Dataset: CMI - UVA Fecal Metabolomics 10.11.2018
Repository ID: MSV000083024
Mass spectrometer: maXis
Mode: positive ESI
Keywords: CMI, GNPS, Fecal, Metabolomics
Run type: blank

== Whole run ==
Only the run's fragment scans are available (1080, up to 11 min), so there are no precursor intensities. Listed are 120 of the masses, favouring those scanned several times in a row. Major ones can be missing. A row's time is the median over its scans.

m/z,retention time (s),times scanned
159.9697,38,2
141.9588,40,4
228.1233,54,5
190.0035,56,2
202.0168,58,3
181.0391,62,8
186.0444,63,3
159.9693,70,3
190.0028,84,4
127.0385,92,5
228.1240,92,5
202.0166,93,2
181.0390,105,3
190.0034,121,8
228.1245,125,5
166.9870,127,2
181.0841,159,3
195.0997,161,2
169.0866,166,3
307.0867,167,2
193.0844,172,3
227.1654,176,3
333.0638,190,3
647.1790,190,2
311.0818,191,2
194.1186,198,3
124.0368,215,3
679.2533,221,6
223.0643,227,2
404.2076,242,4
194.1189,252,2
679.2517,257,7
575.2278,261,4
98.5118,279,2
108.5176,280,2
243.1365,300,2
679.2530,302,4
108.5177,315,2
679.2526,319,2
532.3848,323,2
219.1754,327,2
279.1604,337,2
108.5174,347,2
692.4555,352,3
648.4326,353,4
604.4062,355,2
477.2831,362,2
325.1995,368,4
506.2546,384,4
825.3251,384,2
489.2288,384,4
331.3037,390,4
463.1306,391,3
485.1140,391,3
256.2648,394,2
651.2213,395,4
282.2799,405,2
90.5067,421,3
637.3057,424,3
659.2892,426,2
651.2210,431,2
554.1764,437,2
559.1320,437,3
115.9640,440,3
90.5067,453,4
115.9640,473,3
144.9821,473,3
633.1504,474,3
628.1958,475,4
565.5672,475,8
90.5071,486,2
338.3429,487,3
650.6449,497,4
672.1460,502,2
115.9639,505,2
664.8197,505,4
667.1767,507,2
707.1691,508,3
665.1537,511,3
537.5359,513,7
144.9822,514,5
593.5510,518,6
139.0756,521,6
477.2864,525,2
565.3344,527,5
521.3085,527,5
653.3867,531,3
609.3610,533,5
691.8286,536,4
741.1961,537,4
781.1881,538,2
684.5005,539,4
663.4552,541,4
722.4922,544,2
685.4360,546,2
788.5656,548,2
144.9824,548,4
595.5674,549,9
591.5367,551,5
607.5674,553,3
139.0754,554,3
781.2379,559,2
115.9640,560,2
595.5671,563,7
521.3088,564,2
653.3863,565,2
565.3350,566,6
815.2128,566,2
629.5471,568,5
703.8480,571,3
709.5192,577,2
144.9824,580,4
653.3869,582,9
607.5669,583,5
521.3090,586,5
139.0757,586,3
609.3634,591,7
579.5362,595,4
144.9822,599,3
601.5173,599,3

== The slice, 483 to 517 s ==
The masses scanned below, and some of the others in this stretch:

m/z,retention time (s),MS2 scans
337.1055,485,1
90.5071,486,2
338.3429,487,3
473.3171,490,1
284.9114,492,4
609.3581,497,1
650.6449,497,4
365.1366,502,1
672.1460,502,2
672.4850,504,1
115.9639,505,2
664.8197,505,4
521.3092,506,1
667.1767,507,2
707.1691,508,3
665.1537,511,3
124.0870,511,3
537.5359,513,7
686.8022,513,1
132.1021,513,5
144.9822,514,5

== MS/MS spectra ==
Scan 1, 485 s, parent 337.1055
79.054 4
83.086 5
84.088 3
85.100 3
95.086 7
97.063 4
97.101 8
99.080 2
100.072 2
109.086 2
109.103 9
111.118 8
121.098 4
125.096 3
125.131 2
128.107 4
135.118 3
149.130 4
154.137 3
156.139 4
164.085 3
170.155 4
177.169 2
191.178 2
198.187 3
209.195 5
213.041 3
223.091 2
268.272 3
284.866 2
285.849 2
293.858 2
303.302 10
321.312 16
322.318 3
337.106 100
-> Ion formula probably C18H18NaO5+.

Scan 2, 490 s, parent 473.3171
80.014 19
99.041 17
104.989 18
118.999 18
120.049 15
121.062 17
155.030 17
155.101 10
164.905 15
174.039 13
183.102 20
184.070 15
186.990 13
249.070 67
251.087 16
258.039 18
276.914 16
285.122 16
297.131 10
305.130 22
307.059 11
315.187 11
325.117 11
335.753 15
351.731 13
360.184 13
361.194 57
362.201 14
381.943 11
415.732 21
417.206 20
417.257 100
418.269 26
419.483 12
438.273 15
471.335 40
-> Ion formula probably C31H41N2O2+. Much of the strong signal is not assigned to this ion.

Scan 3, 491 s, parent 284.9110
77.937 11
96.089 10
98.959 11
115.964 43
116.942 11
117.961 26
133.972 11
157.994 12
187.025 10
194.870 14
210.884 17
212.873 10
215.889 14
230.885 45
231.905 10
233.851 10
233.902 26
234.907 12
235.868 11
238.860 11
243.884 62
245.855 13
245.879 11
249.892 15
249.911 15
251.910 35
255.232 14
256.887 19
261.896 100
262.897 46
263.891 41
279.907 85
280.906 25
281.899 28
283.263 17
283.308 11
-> Likely inorganic or metal-containing ion. This scan alone may not settle the call.

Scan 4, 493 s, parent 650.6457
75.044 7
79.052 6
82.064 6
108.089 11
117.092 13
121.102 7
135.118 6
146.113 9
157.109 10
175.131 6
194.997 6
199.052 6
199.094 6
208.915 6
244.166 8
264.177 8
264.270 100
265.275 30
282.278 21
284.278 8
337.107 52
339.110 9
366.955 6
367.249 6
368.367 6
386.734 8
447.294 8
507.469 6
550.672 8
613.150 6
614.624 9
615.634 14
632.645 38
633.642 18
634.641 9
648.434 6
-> Level 3: Cer 18:1;O2/24:0 | C42H83NO3 | [M+H]+. Double-bond positions are not determined.
Annotated peaks: 75.044 C3H7O2+; 117.092 C6H13O2+; 121.102 C9H13+; 135.118 C10H15+; 264.270 C18H34N+; 282.278 C18H36NO+; 614.624 C42H80NO+ (loss of 2 H2O)

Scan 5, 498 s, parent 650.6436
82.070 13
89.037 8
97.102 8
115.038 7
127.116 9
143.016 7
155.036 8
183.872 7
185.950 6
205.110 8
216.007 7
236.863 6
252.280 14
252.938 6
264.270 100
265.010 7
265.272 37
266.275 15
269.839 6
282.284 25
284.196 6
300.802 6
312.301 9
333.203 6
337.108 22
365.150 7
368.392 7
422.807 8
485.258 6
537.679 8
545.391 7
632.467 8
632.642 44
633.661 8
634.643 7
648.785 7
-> C42H84NO3+; most likely C42H83NO3 as [M+H]+. No structure assigned.

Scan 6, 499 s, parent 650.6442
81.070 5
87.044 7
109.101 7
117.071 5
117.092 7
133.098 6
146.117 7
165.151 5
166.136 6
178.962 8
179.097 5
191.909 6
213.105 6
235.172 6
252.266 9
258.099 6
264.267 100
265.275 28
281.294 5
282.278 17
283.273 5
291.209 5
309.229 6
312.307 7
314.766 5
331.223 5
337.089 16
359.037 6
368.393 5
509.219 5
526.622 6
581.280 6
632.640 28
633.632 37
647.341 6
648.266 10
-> Fragments are those of a ceramide. Mass fits Cer 18:1;O2/24:0, C42H83NO3, as [M+H]+.
Annotated peaks: 81.070 C6H9+; 87.044 C4H7O2+; 109.101 C8H13+; 117.071 C9H9+; 117.092 C6H13O2+; 146.117 C7H16NO2+; 264.267 C18H34N+; 282.278 C18H36NO+; 632.640 C42H82NO2+ (loss of H2O)

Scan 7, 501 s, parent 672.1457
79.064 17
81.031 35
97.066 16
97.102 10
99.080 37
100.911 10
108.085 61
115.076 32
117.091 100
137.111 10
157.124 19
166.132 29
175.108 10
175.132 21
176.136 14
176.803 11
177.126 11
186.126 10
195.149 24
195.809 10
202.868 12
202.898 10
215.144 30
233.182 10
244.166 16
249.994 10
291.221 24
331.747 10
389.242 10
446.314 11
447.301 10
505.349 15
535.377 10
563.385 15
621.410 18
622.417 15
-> Fragments with one fitting formula: 115.076 C6H11O2+, 97.102 C7H13+, 97.066 C6H9O+. No confident formula. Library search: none.

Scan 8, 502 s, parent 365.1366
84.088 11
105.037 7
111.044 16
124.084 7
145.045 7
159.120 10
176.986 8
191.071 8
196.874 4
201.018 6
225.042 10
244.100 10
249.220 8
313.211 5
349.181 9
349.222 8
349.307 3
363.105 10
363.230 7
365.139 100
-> Ion formula probably C20H22NaO5+. Another ion of the same compound would help confirm this.

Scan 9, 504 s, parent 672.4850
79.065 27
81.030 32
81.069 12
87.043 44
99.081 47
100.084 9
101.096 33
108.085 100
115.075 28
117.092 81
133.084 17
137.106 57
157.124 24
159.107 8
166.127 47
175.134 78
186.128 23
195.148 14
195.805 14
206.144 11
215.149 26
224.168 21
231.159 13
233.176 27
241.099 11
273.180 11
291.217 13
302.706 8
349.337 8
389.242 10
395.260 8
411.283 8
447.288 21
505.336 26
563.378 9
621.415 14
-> Fragments with one fitting formula: 87.043 C4H7O2+, 81.069 C6H9+. No confident formula. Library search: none.

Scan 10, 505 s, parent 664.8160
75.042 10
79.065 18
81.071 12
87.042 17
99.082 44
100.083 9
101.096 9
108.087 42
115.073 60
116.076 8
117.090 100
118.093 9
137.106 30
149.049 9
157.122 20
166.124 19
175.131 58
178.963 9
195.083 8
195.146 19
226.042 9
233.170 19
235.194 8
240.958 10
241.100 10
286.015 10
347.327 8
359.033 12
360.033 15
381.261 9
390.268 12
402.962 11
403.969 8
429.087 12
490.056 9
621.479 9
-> Fragments with one fitting formula: 166.124 C10H16NO+, 99.082 C6H11O+, 81.071 C6H9+. No confident formula. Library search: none.

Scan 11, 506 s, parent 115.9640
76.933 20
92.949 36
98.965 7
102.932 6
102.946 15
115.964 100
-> Likely inorganic or metal-containing ion. This scan alone may not settle the call.

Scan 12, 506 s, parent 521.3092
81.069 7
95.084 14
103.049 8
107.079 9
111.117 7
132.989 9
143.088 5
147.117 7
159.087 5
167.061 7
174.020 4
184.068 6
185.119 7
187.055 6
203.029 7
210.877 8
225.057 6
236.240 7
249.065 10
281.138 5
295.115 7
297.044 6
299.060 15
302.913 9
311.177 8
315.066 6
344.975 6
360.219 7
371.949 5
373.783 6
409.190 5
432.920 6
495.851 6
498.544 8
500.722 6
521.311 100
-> Fragments with one fitting formula: 147.117 C11H15+, 111.117 C8H15+, 103.049 C3H7N2O2+. No confident formula. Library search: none.

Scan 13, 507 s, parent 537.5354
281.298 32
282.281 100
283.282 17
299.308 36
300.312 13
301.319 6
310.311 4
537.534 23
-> Tentatively N-[2-(hexadecanoylamino)ethyl]hexadecanamide, CCCCCCCCCCCCCCCC(=O)NCCNC(=O)CCCCCCCCCCCCCCC or a related isomer (C34H68N2O2, [M+H]+).
Annotated peaks: 281.298 C18H37N2+; 282.281 C18H36NO+; 299.308 C18H39N2O+; 310.311 C20H40NO+; 537.534 C34H69N2O2+ precursor

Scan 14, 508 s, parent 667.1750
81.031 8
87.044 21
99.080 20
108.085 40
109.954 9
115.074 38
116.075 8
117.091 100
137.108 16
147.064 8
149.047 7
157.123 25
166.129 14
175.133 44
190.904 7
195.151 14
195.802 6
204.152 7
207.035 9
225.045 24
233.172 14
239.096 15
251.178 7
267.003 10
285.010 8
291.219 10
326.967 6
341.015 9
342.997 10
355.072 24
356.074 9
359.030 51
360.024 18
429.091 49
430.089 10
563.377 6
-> Likely siloxane background ion. This scan alone may not settle the call.

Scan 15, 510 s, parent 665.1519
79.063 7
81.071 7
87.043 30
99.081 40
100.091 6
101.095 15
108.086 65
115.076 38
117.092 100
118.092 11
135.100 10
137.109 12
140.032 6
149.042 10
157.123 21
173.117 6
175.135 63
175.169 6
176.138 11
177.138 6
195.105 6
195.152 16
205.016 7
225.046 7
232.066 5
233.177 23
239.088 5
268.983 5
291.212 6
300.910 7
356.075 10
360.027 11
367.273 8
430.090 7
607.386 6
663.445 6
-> Fragments with one fitting formula: 137.109 C8H13N2+, 117.092 C6H13O2+, 115.076 C6H11O2+, 87.043 C4H7O2+, 81.071 C6H9+. No confident formula. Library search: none.

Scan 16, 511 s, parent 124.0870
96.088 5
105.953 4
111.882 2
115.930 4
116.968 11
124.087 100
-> C6H10N3+; most likely C6H9N3 as [M+H]+. No structure assigned.

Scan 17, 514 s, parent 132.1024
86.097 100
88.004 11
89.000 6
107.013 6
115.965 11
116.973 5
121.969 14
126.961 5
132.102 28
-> C6H14NO2+; most likely C6H13NO2 as [M+H]+. No structure assigned.
Structure candidates for C6H13NO2 [M+H]+, most likely first: Leucine, CC(C)CC(N)C(=O)O, p=0.13; Isoleucine, CCC(C)C(N)C(=O)O, p=0.06; Norleucine, CCCCC(N)C(=O)O, p=0.04; none of these, p=0.77
Annotated peaks: 86.097 C5H12N+ (loss of CH2O2); 132.102 C6H14NO2+ precursor

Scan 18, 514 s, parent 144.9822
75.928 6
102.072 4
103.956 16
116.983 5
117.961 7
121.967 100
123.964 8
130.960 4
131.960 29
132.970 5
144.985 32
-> Likely inorganic or metal-containing ion.

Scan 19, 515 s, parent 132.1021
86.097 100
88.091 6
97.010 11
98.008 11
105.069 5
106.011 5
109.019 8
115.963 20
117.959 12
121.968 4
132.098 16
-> Tentatively Leucine, CC(C)CC(N)C(=O)O or a related isomer (C6H13NO2, [M+H]+).
Annotated peaks: 86.097 C5H12N+ (loss of CH2O2)

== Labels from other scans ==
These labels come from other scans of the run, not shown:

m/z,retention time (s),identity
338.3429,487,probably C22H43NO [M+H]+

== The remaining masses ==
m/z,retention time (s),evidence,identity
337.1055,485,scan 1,tentatively C18H18NaO5+
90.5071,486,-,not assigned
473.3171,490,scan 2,tentatively C31H41N2O2+ (the spectrum may be mixed)
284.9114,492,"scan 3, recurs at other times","probably an inorganic or metal-containing ion (perhaps background, or a peak's tail)"
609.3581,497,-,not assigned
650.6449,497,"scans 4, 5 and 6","Cer 18:1;O2/24:0, C42H83NO3 [M+H]+"
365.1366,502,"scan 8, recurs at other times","tentatively C20H22NaO5+ (perhaps background, or a peak's tail)"
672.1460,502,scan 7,not assigned
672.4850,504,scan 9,not assigned
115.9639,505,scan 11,probably an inorganic or metal-containing ion
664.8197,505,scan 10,not assigned
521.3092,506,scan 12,not assigned
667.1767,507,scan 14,probably a siloxane background ion
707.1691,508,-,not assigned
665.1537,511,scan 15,not assigned
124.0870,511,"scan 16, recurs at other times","probably C6H9N3 [M+H]+ (perhaps background, or a peak's tail)"
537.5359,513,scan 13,"tentatively N-[2-(hexadecanoylamino)ethyl]hexadecanamide or an isomer, C34H68N2O2 [M+H]+, usually a lab contaminant"
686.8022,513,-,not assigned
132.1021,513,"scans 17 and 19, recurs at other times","tentatively Leucine or an isomer, C6H13NO2 [M+H]+ (perhaps background, or a peak's tail)"
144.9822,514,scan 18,probably an inorganic or metal-containing ion